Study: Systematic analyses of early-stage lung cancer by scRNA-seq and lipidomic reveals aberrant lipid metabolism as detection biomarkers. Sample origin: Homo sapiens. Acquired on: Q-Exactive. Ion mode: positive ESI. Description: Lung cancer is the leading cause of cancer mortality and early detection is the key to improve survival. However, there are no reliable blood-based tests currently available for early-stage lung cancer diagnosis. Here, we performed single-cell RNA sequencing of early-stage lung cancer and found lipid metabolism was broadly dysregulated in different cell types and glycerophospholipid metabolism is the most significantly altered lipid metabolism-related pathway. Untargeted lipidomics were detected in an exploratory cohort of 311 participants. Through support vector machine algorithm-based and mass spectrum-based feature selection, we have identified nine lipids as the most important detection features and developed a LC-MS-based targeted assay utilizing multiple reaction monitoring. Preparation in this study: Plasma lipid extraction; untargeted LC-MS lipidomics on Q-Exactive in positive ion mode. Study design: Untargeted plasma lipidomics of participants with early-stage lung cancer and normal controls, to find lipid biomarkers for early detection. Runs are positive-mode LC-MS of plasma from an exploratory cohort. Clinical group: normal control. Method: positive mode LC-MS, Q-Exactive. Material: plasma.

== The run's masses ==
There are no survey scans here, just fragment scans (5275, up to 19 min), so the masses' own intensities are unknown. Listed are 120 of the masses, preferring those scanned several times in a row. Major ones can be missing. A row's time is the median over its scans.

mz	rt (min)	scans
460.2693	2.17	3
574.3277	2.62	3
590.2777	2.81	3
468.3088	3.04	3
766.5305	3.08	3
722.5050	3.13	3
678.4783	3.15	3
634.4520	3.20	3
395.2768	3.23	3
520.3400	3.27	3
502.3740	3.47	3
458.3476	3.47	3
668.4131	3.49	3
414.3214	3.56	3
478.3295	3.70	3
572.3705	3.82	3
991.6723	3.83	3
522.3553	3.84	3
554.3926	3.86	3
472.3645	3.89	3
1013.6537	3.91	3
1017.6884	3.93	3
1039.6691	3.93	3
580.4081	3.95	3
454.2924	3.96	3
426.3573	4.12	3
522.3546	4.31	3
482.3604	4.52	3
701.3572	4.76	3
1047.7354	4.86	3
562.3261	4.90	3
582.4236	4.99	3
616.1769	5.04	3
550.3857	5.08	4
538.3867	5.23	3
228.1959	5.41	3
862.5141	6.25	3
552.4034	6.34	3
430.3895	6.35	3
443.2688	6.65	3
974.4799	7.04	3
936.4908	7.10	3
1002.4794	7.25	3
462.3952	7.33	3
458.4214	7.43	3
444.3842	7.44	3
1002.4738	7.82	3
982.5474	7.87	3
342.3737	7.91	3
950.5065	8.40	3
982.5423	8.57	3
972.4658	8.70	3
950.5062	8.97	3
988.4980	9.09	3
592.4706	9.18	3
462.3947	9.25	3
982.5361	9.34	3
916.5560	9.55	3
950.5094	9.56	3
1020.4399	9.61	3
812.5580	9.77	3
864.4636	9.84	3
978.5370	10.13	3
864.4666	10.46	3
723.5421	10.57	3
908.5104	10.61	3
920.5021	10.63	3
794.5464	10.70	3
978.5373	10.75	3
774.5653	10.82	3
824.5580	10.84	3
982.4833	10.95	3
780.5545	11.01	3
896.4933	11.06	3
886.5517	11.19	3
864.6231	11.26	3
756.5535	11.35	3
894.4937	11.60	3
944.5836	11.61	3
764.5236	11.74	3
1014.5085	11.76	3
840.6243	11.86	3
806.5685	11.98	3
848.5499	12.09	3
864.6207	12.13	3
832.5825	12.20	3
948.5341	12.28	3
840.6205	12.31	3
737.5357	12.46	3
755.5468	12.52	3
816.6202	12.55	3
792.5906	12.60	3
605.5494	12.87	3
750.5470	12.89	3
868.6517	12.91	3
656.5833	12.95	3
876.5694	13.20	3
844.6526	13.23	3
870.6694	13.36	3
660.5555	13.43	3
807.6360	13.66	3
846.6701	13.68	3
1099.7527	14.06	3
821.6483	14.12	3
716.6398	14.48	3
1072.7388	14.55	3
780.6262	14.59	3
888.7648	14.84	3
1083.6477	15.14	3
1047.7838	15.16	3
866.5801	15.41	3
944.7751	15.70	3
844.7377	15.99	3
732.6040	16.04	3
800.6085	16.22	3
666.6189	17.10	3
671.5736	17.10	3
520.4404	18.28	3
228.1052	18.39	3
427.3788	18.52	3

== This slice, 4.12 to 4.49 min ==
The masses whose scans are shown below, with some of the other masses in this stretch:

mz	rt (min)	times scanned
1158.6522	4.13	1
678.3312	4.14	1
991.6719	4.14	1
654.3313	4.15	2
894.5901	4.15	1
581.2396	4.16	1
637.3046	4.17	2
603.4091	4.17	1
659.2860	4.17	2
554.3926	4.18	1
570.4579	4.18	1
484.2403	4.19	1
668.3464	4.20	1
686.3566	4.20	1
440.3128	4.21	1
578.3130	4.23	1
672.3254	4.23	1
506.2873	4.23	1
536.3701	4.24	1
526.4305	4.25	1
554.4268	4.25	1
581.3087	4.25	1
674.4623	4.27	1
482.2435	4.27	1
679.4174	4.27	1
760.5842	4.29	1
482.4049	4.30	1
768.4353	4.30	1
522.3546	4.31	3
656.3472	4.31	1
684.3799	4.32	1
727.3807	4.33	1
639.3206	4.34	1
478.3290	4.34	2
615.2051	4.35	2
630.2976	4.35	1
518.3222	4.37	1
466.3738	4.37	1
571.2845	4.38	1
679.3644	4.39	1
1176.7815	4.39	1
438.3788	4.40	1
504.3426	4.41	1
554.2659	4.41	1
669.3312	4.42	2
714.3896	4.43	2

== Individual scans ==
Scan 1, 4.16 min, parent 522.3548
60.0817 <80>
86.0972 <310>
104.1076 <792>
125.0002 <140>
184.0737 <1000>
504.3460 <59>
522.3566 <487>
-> Lipid: LPC 18:1 (C26H52NO7P, [M+H]+).
Peak formulas, by exact mass: 60.0817 C3H10N+; 86.0972 C5H12N+; 104.1076 C5H14NO+; 125.0002 C2H6O4P+; 184.0737 C5H15NO4P+; 504.3460 C26H51NO6P+ loss of H2O; 522.3566 C26H53NO7P+ precursor

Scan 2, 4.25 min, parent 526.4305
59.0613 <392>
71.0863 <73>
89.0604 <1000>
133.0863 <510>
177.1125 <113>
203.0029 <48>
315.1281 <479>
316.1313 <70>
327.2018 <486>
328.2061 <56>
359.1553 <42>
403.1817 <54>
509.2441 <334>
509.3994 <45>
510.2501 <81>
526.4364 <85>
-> Tentatively CCCCCCCCCCCCCOCCOCCOCCOCCOCCOCCOCCO or a related isomer (C27H56O8, [M+NH4]+). Likely class: Organooxygen compounds. A better scan would help confirm this.
Peak formulas, by exact mass: 71.0863 C5H11+; 327.2018 C14H31O8+; 526.4364 C27H60NO8+ precursor

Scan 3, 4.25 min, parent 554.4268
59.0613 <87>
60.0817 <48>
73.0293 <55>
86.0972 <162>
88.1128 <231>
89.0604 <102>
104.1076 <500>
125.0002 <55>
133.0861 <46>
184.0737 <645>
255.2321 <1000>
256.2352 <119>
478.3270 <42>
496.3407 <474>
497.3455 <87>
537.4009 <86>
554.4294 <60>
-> Fragments with one fitting formula: 104.1076 C5H14NO+, 89.0604 C4H9O2+, 88.1128 C5H14N+, 86.0972 C5H12N+, 73.0293 C3H5O2+, 59.0613 C2H7N2+. Formula: undetermined. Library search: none.

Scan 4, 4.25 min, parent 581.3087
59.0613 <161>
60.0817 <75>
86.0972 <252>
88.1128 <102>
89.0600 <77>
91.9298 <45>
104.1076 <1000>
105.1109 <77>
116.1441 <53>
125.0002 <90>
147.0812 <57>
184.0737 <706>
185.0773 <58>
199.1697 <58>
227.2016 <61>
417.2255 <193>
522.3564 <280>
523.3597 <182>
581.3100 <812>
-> Fragments with one fitting formula: 116.1441 C7H18N+, 104.1076 C5H14NO+, 89.0600 C4H9O2+, 88.1128 C5H14N+, 86.0972 C5H12N+, 60.0817 C3H10N+, 59.0613 C2H7N2+. Formula: undetermined. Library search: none.

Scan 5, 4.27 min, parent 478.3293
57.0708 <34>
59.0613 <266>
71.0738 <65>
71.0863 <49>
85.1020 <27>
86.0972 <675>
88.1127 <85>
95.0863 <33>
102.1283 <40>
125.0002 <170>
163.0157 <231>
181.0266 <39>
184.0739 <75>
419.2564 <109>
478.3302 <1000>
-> Probably LPC 16:0, C24H50NO7P, as [M+H-H2O]+.
Peak formulas, by exact mass: 57.0708 C4H9+; 71.0863 C5H11+; 85.1020 C6H13+; 86.0972 C5H12N+; 88.1127 C5H14N+; 95.0863 C7H11+; 102.1283 C6H16N+; 125.0002 C2H6O4P+; 163.0157 C5H8O4P+; 181.0266 C5H10O5P+; 184.0739 C5H15NO4P+; 419.2564 C21H40O6P+ loss of C3H9N; 478.3302 C24H49NO6P+ precursor

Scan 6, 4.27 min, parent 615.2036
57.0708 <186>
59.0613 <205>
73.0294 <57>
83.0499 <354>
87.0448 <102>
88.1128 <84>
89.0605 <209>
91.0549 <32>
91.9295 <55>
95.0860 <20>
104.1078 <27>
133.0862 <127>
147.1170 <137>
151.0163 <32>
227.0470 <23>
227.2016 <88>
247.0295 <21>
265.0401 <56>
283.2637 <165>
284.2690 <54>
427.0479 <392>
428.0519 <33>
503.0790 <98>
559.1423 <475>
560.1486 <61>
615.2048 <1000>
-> Mass differences fit C4H8 to 559.1423. Fragments with one fitting formula: 104.1078 C5H14NO+, 91.0549 C7H7+, 89.0605 C4H9O2+, 88.1128 C5H14N+, 87.0448 C4H7O2+, 73.0294 C3H5O2+, 59.0613 C2H7N2+, 57.0708 C4H9+. Candidate ion formulas, none certain: C26H35N2O15+, score 0.10. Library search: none.

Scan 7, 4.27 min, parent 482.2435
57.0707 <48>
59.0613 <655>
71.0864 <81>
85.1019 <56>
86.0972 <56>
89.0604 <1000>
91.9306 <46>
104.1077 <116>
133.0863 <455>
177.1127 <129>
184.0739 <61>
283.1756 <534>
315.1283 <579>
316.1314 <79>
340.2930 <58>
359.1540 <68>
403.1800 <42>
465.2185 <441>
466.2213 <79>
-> Tentative composition C23H42Cl2NO5+.
Peak formulas, by exact mass: 57.0707 C4H9+; 71.0864 C5H11+; 85.1019 C6H13+; 403.1800 C21H33Cl2O3+; 465.2185 C23H39Cl2O5+ loss of NH3
Possible structures for C23H38Cl2O5 [M+NH4]+ (probability): CCCCCCCCCc1cc(Cl)c(OCCOCCOCCOCCO)c(Cl)c1 (in silico): 16%; none of these: 84%

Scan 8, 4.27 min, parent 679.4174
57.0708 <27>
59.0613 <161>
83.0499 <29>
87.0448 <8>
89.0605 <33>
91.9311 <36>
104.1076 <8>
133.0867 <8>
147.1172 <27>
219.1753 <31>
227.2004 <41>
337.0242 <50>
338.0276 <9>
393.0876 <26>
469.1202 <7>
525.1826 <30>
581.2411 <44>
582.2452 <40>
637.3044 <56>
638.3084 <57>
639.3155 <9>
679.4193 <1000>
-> Ion formula C39H60NaO8+; adduct and structure open. Another ion of the same compound would help confirm this.

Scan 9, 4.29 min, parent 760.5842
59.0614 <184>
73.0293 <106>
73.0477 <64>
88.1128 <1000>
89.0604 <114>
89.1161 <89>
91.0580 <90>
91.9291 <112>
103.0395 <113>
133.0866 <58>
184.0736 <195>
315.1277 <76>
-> C42H83NO8P+; most likely C42H82NO8P as [M+H]+. No structure assigned. A better scan would help confirm this.
Peak formulas, by exact mass: 73.0293 C3H5O2+; 88.1128 C5H14N+; 103.0395 C4H7O3+; 184.0736 C5H15NO4P+

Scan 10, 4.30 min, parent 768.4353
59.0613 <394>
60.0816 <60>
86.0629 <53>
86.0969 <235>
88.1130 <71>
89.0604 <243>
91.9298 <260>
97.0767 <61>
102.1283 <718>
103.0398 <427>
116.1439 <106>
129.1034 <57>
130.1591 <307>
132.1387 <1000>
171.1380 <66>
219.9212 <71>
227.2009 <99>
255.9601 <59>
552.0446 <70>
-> Fragments with one fitting formula: 132.1387 C7H18NO+, 130.1591 C8H20N+, 116.1439 C7H18N+, 103.0398 C4H7O3+, 102.1283 C6H16N+, 97.0767 C5H9N2+, 89.0604 C4H9O2+, 88.1130 C5H14N+, 86.0969 C5H12N+, 60.0816 C3H10N+, 59.0613 C2H7N2+. Formula: undetermined. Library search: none.

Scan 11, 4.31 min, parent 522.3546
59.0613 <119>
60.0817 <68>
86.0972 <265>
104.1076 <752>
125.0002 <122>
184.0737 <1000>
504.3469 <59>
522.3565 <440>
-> [M+H]+ of LPC 18:1, C26H52NO7P (rule-based lipid annotation).
Peak formulas, by exact mass: 60.0817 C3H10N+; 86.0972 C5H12N+; 104.1076 C5H14NO+; 125.0002 C2H6O4P+; 184.0737 C5H15NO4P+; 504.3469 C26H51NO6P+ loss of H2O; 522.3565 C26H53NO7P+ precursor

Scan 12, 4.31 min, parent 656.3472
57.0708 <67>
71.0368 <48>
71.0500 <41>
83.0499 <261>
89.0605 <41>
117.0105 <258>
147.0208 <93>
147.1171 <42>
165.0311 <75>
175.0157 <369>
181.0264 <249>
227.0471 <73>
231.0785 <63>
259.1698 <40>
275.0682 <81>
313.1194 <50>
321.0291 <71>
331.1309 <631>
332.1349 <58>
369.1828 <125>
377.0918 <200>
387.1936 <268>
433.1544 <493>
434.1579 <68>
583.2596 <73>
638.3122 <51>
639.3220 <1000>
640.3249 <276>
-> Mass differences fit NH3 to 639.3220. Fragments with one fitting formula: 57.0708 C4H9+. Formula: undetermined. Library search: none.

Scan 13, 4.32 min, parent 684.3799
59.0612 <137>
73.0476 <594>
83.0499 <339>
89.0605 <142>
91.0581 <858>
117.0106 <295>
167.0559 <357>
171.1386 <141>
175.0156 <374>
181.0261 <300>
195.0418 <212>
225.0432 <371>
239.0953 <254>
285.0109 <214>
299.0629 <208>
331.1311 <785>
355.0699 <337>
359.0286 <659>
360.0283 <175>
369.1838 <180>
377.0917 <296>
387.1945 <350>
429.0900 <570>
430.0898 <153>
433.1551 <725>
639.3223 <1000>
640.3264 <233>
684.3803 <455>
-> Mass differences fit C2H7N to 639.3223. Fragments with one fitting formula: 89.0605 C4H9O2+, 59.0612 C2H7N2+. Formula: undetermined. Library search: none.

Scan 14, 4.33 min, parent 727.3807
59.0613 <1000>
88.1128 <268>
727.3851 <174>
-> Tentative composition C36H61N2O9P2+. Another ion of the same compound would help confirm this.
Peak formulas, by exact mass: 59.0613 C2H7N2+; 88.1128 C5H14N+; 727.3851 C36H61N2O9P2+ precursor

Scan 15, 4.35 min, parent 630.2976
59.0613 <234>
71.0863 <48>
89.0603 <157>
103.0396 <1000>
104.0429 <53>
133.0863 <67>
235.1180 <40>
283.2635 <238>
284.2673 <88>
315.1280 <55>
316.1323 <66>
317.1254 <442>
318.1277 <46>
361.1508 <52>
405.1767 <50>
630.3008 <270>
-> Fragments with one fitting formula: 103.0396 C4H7O3+, 89.0603 C4H9O2+, 59.0613 C2H7N2+. Formula: undetermined. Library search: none.

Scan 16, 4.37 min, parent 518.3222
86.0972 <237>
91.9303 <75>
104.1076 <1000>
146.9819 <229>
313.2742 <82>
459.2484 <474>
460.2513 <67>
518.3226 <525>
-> LPC 16:0, C24H50NO7P, [M+Na]+ (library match).
Peak formulas, by exact mass: 86.0972 C5H12N+; 104.1076 C5H14NO+; 146.9819 C2H5NaO4P+; 313.2742 C19H37O3+; 459.2484 C21H41NaO7P+ loss of C3H9N; 518.3226 C24H50NNaO7P+ precursor

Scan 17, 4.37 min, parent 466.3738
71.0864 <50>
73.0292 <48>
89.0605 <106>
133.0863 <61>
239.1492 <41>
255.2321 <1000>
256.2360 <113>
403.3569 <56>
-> Tentatively CCCCCCCCCCCCCC(=O)OCCOCCOCCOCCOCCO or a related isomer (C24H48O7, [M+NH4]+).
Peak formulas, by exact mass: 71.0864 C5H11+; 73.0292 C3H5O2+; 239.1492 C10H23O6+; 255.2321 C16H31O2+

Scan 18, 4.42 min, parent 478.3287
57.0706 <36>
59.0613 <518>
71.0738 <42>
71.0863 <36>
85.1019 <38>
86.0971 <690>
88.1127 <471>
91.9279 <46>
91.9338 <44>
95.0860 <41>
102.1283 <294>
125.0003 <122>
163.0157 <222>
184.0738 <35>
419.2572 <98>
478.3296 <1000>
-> [M+H-H2O]+ of LPC 16:0, C24H50NO7P.
Peak formulas, by exact mass: 57.0706 C4H9+; 71.0863 C5H11+; 85.1019 C6H13+; 86.0971 C5H12N+; 88.1127 C5H14N+; 95.0860 C7H11+; 102.1283 C6H16N+; 125.0003 C2H6O4P+; 163.0157 C5H8O4P+; 184.0738 C5H15NO4P+; 419.2572 C21H40O6P+ loss of C3H9N; 478.3296 C24H49NO6P+ precursor

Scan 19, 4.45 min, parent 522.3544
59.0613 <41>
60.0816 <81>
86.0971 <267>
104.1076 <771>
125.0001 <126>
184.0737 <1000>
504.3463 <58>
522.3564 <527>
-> Level 3: LPC 18:1 | C26H52NO7P | [M+H]+.
Peak formulas, by exact mass: 60.0816 C3H10N+; 86.0971 C5H12N+; 104.1076 C5H14NO+; 125.0001 C2H6O4P+; 184.0737 C5H15NO4P+; 504.3463 C26H51NO6P+ loss of H2O; 522.3564 C26H53NO7P+ precursor

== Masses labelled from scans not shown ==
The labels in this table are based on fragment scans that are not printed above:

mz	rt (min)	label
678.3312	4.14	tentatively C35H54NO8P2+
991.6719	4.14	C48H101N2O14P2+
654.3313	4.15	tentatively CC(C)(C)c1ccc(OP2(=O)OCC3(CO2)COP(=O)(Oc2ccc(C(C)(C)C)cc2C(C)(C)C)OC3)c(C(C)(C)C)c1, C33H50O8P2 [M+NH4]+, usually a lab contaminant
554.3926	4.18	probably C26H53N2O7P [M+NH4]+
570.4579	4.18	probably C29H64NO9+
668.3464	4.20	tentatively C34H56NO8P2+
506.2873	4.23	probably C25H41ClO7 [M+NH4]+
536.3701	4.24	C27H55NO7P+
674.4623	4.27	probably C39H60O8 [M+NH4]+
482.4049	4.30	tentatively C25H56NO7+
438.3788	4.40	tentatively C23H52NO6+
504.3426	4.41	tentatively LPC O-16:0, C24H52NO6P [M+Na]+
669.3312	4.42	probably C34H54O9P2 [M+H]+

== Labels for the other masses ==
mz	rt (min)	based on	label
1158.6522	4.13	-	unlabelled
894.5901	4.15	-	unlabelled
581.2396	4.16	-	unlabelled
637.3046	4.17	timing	probably [M+H]+ of the molecule that gives 654.3313 (C33H50O8P2), usually a lab contaminant
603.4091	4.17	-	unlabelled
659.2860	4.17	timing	probably [M+Na]+ of the molecule that gives 654.3313 (C33H50O8P2), usually a lab contaminant
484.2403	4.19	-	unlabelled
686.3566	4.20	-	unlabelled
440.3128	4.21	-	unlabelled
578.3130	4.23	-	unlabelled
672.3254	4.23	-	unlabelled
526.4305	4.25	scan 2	tentatively CCCCCCCCCCCCCOCCOCCOCCOCCOCCOCCOCCO or an isomer, C27H56O8 [M+NH4]+, usually a lab contaminant
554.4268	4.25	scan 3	unlabelled
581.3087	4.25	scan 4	unlabelled
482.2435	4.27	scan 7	tentatively C23H42Cl2NO5+
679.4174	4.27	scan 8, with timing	probably [M+Na]+ of the molecule that gives 674.4623 (C39H60O8)
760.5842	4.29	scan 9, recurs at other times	probably C42H82NO8P [M+H]+ (perhaps background, or a peak's tail)
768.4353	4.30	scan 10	unlabelled
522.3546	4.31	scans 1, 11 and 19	LPC 18:1, C26H52NO7P [M+H]+
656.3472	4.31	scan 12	unlabelled
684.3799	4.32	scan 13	unlabelled
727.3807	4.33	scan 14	tentatively C36H61N2O9P2+
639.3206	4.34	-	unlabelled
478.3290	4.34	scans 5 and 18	likely LPC 16:0, C24H50NO7P [M+H-H2O]+
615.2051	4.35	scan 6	unlabelled
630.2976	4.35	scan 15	unlabelled
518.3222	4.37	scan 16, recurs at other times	putatively LPC 16:0, C24H50NO7P [M+Na]+ (perhaps background, or a peak's tail)
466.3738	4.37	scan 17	tentatively CCCCCCCCCCCCCC(=O)OCCOCCOCCOCCOCCO or an isomer, C24H48O7 [M+NH4]+, usually a lab contaminant
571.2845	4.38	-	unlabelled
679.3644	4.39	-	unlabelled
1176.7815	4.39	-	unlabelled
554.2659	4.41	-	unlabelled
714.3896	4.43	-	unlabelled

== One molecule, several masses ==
- At 4.15 min, 3 masses probably come from one molecule, tentatively CC(C)(C)c1ccc(OP2(=O)OCC3(CO2)COP(=O)(Oc2ccc(C(C)(C)C)cc2C(C)(C)C)OC3)c(C(C)(C)C)c1 (C33H50O8P2), usually a lab contaminant: 654.3313 [M+NH4]+, 637.3046 [M+H]+ and 659.2860 [M+Na]+.
- At 4.27 min, 2 masses probably come from one molecule, C39H60O8: 674.4623 [M+NH4]+ and 679.4174 [M+Na]+.